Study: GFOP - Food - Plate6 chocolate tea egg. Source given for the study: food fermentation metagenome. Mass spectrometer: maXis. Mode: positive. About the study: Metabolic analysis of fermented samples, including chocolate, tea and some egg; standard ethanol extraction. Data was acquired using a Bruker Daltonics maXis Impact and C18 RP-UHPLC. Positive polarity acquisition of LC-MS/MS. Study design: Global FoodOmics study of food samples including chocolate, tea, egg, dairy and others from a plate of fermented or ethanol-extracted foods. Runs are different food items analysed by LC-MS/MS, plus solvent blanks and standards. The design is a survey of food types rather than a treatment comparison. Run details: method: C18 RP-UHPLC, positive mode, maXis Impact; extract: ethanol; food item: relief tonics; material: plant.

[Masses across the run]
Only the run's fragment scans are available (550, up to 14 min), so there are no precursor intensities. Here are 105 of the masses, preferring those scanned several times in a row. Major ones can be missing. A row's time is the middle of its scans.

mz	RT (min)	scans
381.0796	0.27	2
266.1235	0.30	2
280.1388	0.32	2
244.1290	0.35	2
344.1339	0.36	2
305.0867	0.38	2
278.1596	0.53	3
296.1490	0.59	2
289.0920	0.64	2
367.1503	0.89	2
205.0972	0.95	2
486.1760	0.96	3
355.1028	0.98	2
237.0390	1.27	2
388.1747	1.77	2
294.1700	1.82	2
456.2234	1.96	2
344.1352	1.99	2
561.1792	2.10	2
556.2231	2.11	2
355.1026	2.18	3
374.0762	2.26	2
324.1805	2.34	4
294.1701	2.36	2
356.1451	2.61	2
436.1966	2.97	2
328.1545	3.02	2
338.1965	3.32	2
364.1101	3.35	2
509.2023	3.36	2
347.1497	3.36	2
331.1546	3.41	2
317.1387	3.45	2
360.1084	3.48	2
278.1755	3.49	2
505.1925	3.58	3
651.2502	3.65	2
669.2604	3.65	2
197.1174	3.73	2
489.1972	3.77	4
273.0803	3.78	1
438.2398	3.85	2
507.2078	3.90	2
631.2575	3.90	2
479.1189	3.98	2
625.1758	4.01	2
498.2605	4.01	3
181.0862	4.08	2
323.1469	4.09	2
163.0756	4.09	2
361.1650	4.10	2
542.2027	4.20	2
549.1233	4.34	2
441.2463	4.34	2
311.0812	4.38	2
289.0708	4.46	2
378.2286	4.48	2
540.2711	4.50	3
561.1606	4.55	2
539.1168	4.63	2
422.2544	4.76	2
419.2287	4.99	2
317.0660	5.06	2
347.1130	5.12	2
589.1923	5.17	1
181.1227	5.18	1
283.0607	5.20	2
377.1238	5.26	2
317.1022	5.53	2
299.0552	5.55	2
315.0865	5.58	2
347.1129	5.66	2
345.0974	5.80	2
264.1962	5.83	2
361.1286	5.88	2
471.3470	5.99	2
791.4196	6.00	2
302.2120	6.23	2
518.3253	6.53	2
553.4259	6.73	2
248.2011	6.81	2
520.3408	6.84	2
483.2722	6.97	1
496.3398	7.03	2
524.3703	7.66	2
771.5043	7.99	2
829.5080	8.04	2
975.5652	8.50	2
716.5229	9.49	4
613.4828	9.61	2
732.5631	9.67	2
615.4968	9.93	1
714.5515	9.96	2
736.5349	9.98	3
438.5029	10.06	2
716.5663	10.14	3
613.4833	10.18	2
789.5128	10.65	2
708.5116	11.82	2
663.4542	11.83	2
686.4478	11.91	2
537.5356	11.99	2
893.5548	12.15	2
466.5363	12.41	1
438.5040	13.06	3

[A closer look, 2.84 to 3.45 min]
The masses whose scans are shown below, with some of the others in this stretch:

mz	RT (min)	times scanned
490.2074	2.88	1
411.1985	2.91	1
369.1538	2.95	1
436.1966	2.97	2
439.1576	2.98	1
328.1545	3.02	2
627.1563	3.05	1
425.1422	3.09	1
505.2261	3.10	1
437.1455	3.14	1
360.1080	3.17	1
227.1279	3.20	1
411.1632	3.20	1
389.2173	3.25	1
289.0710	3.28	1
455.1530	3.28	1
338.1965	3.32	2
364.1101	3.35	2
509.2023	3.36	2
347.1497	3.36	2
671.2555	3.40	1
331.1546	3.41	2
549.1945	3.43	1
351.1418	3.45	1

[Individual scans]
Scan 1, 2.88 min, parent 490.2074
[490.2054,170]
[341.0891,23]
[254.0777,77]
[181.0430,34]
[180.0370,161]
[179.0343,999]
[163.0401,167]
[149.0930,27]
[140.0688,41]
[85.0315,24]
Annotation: Ion formula probably C25H32NO9+. Estimated probability 0.50.
Peak assignments:
  m/z 490.2054 precursor
  m/z 179.0343 C9H7O4+
  m/z 163.0401 C9H7O3+

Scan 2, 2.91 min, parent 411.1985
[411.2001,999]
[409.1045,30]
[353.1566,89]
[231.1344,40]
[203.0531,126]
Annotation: Ion C19H32NaO8+, likely [M+Na]+ of C19H32O8; structure open. Estimated probability 0.99.
Peak assignments:
  m/z 411.2001 precursor
  m/z 353.1566 C16H26NaO7+
  m/z 203.0531 C6H12NaO6+
Candidates for C19H32O8 [M+Na]+, with the chance of each:
  CC(=O)CC(O)C1=C(C)CC(OC2OC(CO)C(O)C(O)C2O)CC1(C)C (in silico) 0.06
  CC(=O)CCC1=C(C)C(OC2OC(CO)C(O)C(O)C2O)C(O)CC1(C)C 0.03
  Rehmaionoside C, CC(=O)C=CC1(O)C(C)(C)CCCC1(C)OC1OC(CO)C(O)C(O)C1O 0.03
  something else 0.88

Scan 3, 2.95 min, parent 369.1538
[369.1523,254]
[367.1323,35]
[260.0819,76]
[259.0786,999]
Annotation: Ion C16H26NaO8+, likely [M+Na]+ of C16H26O8; structure open. Estimated probability 0.97.
Peak assignments:
  m/z 369.1523 precursor
  m/z 259.0786 C9H16NaO7+

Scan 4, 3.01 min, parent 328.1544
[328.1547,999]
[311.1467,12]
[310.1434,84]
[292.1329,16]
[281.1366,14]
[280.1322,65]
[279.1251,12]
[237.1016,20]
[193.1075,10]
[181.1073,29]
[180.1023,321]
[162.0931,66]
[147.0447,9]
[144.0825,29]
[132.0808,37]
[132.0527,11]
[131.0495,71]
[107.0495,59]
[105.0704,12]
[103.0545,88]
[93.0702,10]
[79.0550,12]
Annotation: Composition C19H22NO4+; not identified further. Estimated probability 1.00.
Peak assignments:
  m/z 328.1547 precursor
  m/z 310.1434 C19H20NO3+
  m/z 292.1329 C19H18NO2+
  m/z 180.1023 C10H14NO2+
  m/z 132.0808 C9H10N+
  m/z 131.0495 C9H7O+
  m/z 107.0495 C7H7O+
  m/z 103.0545 C8H7+

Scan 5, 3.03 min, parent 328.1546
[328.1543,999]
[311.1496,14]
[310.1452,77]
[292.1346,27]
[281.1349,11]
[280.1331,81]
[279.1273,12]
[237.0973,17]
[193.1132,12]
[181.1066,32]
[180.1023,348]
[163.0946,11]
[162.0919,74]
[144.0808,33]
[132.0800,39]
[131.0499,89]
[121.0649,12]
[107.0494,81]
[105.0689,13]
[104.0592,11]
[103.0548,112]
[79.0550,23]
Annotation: Composition C19H22NO4+; not identified further. Estimated probability 1.00.
Peak assignments:
  m/z 328.1543 precursor
  m/z 280.1331 C18H18NO2+
  m/z 180.1023 C10H14NO2+
  m/z 162.0919 C10H12NO+
  m/z 144.0808 C10H10N+
  m/z 132.0800 C9H10N+
  m/z 131.0499 C9H7O+
  m/z 107.0494 C7H7O+
  m/z 103.0548 C8H7+
  m/z 79.0550 C6H7+

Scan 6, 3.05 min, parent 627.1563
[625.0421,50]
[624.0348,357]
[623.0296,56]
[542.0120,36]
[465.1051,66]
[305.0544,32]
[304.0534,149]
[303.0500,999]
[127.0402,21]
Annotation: Composition C27H31O17+; not identified further. Estimated probability 0.99.
Peak assignments:
  m/z 303.0500 C15H11O7+
Candidates, with the chance of each:
  Delphinidin 3,5-diglucoside, OCC1OC(Oc2cc3c(OC4OC(CO)C(O)C(O)C4O)cc(O)cc3[o+]c2-c2cc(O)c(O)c(O)c2)C(O)C(O)C1O as [M]+ 0.18
  q-Gal-glu, O=c1c(OC2OC(CO)C(O)C(O)C2O)c(-c2ccc(O)c(O)c2)oc2cc(OC3OC(CO)C(O)C(O)C3O)cc(O)c12 as [M+H]+ 0.08
  something else 0.74

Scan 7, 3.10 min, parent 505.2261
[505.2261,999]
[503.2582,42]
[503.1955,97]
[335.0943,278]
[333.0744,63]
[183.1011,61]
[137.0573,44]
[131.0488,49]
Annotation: Ion formula probably C21H38NaO12+. Estimated probability 0.81.
Peak assignments:
  m/z 505.2261 precursor
  m/z 335.0943 C11H20NaO10+
  m/z 183.1011 C10H15O3+
  m/z 137.0573 C6H10NaO2+
  m/z 131.0488 C9H7O+
Candidates for C21H38O12 [M+Na]+, with the chance of each:
  CC(C)(O)C1CCC(C)(OC2OC(COC3OCC(O)C(O)C3O)C(O)C(O)C2O)C(O)C1 0.11
  something else 0.89

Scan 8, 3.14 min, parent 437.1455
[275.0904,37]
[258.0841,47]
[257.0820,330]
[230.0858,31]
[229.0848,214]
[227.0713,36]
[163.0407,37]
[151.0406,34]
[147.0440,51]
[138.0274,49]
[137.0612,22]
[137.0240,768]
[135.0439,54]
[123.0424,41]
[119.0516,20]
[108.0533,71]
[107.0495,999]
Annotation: Ion formula probably C21H25O10+. Estimated probability 0.86.
Peak assignments:
  m/z 257.0820 C15H13O4+
  m/z 147.0440 C9H7O2+
  m/z 137.0240 C7H5O3+
  m/z 135.0439 C8H7O2+
  m/z 107.0495 C7H7O+

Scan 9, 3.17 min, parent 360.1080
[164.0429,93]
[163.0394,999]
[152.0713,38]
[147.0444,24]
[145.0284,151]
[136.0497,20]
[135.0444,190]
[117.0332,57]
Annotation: Composition C18H18NO7+; not identified further. Estimated probability 1.00.
Peak assignments:
  m/z 163.0394 C9H7O3+
  m/z 145.0284 C9H5O2+
  m/z 135.0444 C8H7O2+
  m/z 117.0332 C8H5O+

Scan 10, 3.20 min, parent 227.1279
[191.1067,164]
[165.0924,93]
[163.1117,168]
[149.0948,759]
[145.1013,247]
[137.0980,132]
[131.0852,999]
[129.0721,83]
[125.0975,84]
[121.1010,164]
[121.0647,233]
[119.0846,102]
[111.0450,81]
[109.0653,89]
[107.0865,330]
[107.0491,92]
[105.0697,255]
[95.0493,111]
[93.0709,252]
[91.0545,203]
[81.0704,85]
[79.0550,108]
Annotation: [M+H]+ of C12H18O4; best candidate, uncertain: 12-hydroxyjasmonic acid, O=C(O)CC1CCC(=O)C1CC=CCCO. Estimated probability 0.54.
Peak assignments:
  m/z 191.1067 C12H15O2+
  m/z 163.1117 C11H15O+
  m/z 145.1013 C11H13+
  m/z 131.0852 C10H11+
  m/z 121.1010 C9H13+
  m/z 121.0647 C8H9O+
  m/z 111.0450 C6H7O2+
  m/z 109.0653 C7H9O+
  m/z 107.0865 C8H11+
  m/z 107.0491 C7H7O+
  m/z 105.0697 C8H9+
  m/z 95.0493 C6H7O+
  m/z 93.0709 C7H9+
  m/z 91.0545 C7H7+
  m/z 81.0704 C6H9+
  m/z 79.0550 C6H7+
Candidates for C12H18O4 [M+H]+, with the chance of each:
  12-hydroxyjasmonic acid, O=C(O)CC1CCC(=O)C1CC=CCCO 0.54
  4'-hydroxyjasmonic acid, CC(O)C=CCC1C(=O)CCC1CC(=O)O 0.07
  8-hydroxyjasmonic acid, CCC=CC(O)C1C(=O)CCC1CC(=O)O 0.03
  something else 0.36

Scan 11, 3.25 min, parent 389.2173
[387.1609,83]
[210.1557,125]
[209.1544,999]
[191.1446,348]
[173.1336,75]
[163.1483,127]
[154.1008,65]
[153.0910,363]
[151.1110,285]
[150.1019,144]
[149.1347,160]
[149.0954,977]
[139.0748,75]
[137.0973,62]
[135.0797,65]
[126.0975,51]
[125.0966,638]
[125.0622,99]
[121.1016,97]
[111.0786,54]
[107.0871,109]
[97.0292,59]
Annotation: Neutral formula C19H32O8 ([M+H]+); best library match icariside B5, SMILES OC1C(CO)OC(OC(C)CCC2(O)C(C)=CC(=O)CC2(C)C)C(O)C1O. No standard was run, so an isomer is possible.
Peak assignments:
  m/z 209.1544 C13H21O2+
  m/z 173.1336 C13H17+
  m/z 163.1483 C12H19+
  m/z 153.0910 C9H13O2+
  m/z 151.1110 C10H15O+
  m/z 149.0954 C10H13O+
  m/z 139.0748 C8H11O2+
  m/z 135.0797 C9H11O+
  m/z 125.0966 C8H13O+
  m/z 121.1016 C9H13+
  m/z 97.0292 C5H5O2+

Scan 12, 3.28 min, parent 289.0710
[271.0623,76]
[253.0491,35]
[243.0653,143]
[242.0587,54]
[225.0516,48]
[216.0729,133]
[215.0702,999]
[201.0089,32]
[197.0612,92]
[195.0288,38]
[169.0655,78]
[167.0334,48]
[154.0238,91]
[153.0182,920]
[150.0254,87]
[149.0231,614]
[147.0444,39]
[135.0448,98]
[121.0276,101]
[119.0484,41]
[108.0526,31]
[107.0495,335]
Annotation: Level 2: Dihydrokaempferol | C15H12O6 | [M+H]+ | O=C1c2c(O)cc(O)cc2OC(c2ccc(O)cc2)C1O.
Peak assignments:
  m/z 253.0491 C15H9O4+
  m/z 243.0653 C14H11O4+
  m/z 215.0702 C13H11O3+
  m/z 195.0288 C9H7O5+ (*C1Oc2cc(O)cc(O)c2C(=O)C1O)
  m/z 169.0655 C12H9O+
  m/z 167.0334 C8H7O4+
  m/z 153.0182 C7H5O4+
  m/z 149.0231 C8H5O3+
  m/z 147.0444 C9H7O2+
  m/z 135.0448 C8H7O2+
  m/z 121.0276 C7H5O2+
  m/z 119.0484 C8H7O+
  m/z 107.0495 C7H7O+

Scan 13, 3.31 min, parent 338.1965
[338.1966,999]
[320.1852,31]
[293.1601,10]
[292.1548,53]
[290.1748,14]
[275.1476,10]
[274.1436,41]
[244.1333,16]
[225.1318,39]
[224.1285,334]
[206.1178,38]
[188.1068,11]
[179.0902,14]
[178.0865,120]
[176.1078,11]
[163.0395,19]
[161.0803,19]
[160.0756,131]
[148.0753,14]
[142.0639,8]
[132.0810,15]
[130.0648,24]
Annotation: Composition C18H28NO5+; not identified further. Estimated probability 0.98.
Peak assignments:
  m/z 338.1966 precursor
  m/z 320.1852 C18H26NO4+
  m/z 292.1548 C16H22NO4+
  m/z 290.1748 C17H24NO3+
  m/z 274.1436 C16H20NO3+
  m/z 244.1333 C15H18NO2+
  m/z 224.1285 C12H18NO3+
  m/z 206.1178 C12H16NO2+
  m/z 178.0865 C10H12NO2+
  m/z 163.0395 C9H7O3+
  m/z 160.0756 C10H10NO+
  m/z 148.0753 C9H10NO+
  m/z 132.0810 C9H10N+
  m/z 130.0648 C9H8N+

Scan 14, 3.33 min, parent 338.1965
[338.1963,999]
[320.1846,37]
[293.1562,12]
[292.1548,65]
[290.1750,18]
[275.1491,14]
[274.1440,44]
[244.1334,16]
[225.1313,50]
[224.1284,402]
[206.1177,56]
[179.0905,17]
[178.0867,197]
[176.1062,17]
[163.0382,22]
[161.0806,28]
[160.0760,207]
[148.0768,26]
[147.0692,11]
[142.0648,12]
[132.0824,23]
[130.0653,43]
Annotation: Composition C18H28NO5+; not identified further. Estimated probability 0.98.
Peak assignments:
  m/z 338.1963 precursor
  m/z 292.1548 C16H22NO4+
  m/z 290.1750 C17H24NO3+
  m/z 274.1440 C16H20NO3+
  m/z 224.1284 C12H18NO3+
  m/z 206.1177 C12H16NO2+
  m/z 178.0867 C10H12NO2+
  m/z 176.1062 C11H14NO+
  m/z 163.0382 C9H7O3+
  m/z 160.0760 C10H10NO+
  m/z 148.0768 C9H10NO+
  m/z 130.0653 C9H8N+

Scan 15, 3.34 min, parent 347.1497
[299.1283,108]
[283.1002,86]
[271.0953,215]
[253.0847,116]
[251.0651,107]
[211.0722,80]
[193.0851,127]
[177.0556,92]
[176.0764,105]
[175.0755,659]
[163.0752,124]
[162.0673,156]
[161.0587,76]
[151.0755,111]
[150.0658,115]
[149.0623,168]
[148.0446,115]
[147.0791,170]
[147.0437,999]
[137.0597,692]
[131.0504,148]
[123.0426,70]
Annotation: Ion C19H23O6+, likely [M+H]+ of C19H22O6; structure open. Estimated probability 0.79.
Peak assignments:
  m/z 299.1283 C18H19O4+
  m/z 177.0556 C10H9O3+
  m/z 175.0755 C11H11O2+
  m/z 163.0752 C10H11O2+
  m/z 162.0673 C10H10O2+•
  m/z 151.0755 C9H11O2+
  m/z 147.0437 C9H7O2+
  m/z 137.0597 C8H9O2+
Candidates, with the chance of each:
  COc1cc(C2Oc3cc(CCCO)ccc3OC2CO)ccc1O as [M+H]+ 0.29
  Cedrusin, COc1cc(C2Oc3c(O)cc(CCCO)cc3C2CO)ccc1O as [M+H]+ 0.06
  COc1cc(C(O)C(CO)Oc2ccc(CCCO)cc2O)ccc1O as [M+H-H2O]+ 0.06
  something else 0.59

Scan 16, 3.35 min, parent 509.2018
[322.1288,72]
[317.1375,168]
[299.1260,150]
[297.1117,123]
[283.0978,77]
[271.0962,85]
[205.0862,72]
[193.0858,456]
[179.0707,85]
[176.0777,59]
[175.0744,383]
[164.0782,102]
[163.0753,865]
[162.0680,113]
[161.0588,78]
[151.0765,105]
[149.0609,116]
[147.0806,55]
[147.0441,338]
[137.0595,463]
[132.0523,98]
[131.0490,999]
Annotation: Composition C25H33O11+; not identified further. Estimated probability 1.00.
Peak assignments:
  m/z 297.1117 C18H17O4+
  m/z 283.0978 C17H15O4+
  m/z 271.0962 C16H15O4+
  m/z 205.0862 C12H13O3+
  m/z 193.0858 C11H13O3+
  m/z 179.0707 C10H11O3+
  m/z 163.0753 C10H11O2+
  m/z 162.0680 C10H10O2+•
  m/z 151.0765 C9H11O2+
  m/z 147.0806 C10H11O+
  m/z 147.0441 C9H7O2+
  m/z 137.0595 C8H9O2+
  m/z 131.0490 C9H7O+

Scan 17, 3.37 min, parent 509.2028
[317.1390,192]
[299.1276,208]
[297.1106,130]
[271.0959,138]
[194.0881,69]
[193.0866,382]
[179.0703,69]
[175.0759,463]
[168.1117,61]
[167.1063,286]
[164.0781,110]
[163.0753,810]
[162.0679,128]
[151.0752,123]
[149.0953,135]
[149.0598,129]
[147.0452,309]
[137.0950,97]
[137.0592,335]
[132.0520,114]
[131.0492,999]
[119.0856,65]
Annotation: Composition C25H33O11+; not identified further. Estimated probability 1.00.
Peak assignments:
  m/z 317.1390 C18H21O5+
  m/z 299.1276 C18H19O4+
  m/z 271.0959 C16H15O4+
  m/z 193.0866 C11H13O3+
  m/z 179.0703 C10H11O3+
  m/z 175.0759 C11H11O2+
  m/z 167.1063 C10H15O2+
  m/z 163.0753 C10H11O2+
  m/z 162.0679 C10H10O2+•
  m/z 151.0752 C9H11O2+
  m/z 149.0953 C10H13O+
  m/z 149.0598 C9H9O2+
  m/z 147.0452 C9H7O2+
  m/z 137.0592 C8H9O2+
  m/z 131.0492 C9H7O+
  m/z 119.0856 C9H11+

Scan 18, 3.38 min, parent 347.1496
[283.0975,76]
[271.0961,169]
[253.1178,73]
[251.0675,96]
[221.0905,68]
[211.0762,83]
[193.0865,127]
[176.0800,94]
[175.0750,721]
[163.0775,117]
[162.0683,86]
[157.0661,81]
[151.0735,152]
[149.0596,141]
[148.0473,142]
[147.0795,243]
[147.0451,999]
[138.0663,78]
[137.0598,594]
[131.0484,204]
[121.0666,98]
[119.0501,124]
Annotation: By mass alone: 138.0663 C6H8N3O+, 137.0598 C8H9O2+. No confident formula. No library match.

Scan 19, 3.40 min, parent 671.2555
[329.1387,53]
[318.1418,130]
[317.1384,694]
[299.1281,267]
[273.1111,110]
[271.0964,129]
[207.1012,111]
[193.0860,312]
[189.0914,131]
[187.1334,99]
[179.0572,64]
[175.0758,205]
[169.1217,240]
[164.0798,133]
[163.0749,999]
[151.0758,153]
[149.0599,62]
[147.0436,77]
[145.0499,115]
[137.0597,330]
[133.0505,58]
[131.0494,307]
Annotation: Composition C31H43O16+; not identified further. Estimated probability 0.99.
Peak assignments:
  m/z 329.1387 C19H21O5+
  m/z 317.1384 C18H21O5+
  m/z 299.1281 C18H19O4+
  m/z 271.0964 C16H15O4+
  m/z 207.1012 C12H15O3+
  m/z 193.0860 C11H13O3+
  m/z 189.0914 C12H13O2+
  m/z 187.1334 C10H19O3+
  m/z 175.0758 C11H11O2+
  m/z 169.1217 C10H17O2+
  m/z 163.0749 C10H11O2+
  m/z 151.0758 C9H11O2+
  m/z 149.0599 C9H9O2+
  m/z 147.0436 C9H7O2+
  m/z 145.0499 C6H9O4+
  m/z 137.0597 C8H9O2+
  m/z 133.0505 C5H9O4+
  m/z 131.0494 C9H7O+

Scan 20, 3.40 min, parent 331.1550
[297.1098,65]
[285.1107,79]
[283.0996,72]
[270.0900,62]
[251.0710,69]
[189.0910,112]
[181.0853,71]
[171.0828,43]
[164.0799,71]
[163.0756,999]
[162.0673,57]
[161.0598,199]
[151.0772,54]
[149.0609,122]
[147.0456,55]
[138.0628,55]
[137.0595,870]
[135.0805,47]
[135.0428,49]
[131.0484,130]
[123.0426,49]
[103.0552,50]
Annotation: Ion C19H23O5+, likely [M+H]+ of C19H22O5; structure open. Estimated probability 0.91.
Peak assignments:
  m/z 251.0710 C16H11O3+
  m/z 189.0910 C12H13O2+
  m/z 181.0853 C10H13O3+
  m/z 163.0756 C10H11O2+
  m/z 161.0598 C10H9O2+
  m/z 149.0609 C9H9O2+
  m/z 137.0595 C8H9O2+
  m/z 135.0805 C9H11O+
  m/z 131.0484 C9H7O+
  m/z 103.0552 C8H7+

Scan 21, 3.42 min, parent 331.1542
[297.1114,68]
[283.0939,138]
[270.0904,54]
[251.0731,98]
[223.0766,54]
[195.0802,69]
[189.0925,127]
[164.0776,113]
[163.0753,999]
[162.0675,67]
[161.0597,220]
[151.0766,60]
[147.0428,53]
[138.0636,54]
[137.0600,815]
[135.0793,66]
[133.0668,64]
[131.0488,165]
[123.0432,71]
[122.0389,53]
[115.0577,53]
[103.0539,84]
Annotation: Ion C19H23O5+, likely [M+H]+ of C19H22O5; structure open. Estimated probability 0.90.
Peak assignments:
  m/z 195.0802 C14H11O+
  m/z 163.0753 C10H11O2+
  m/z 161.0597 C10H9O2+
  m/z 137.0600 C8H9O2+
  m/z 131.0488 C9H7O+
  m/z 103.0539 C8H7+

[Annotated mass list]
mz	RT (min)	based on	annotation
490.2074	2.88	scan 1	tentatively C25H32NO9+
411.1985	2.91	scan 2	probably C19H32O8 [M+Na]+
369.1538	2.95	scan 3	probably C16H26O8 [M+Na]+
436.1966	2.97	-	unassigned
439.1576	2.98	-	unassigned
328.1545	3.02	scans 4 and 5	C19H22NO4+
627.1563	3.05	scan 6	C27H31O17+
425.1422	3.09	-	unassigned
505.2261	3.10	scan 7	tentatively C21H38NaO12+
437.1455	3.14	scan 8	tentatively C21H25O10+
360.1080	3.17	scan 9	C18H18NO7+
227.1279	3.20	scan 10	tentatively 12-hydroxyjasmonic acid, C12H18O4 [M+H]+
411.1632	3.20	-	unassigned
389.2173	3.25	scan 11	putatively icariside B5 or an isomer, C19H32O8 [M+H]+
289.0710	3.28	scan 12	putatively Dihydrokaempferol, C15H12O6 [M+H]+
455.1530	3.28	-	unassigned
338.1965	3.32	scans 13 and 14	C18H28NO5+
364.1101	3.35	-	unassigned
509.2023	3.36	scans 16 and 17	C25H33O11+
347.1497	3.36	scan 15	probably C19H22O6 [M+H]+
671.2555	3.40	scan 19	C31H43O16+
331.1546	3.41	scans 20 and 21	probably C19H22O5 [M+H]+
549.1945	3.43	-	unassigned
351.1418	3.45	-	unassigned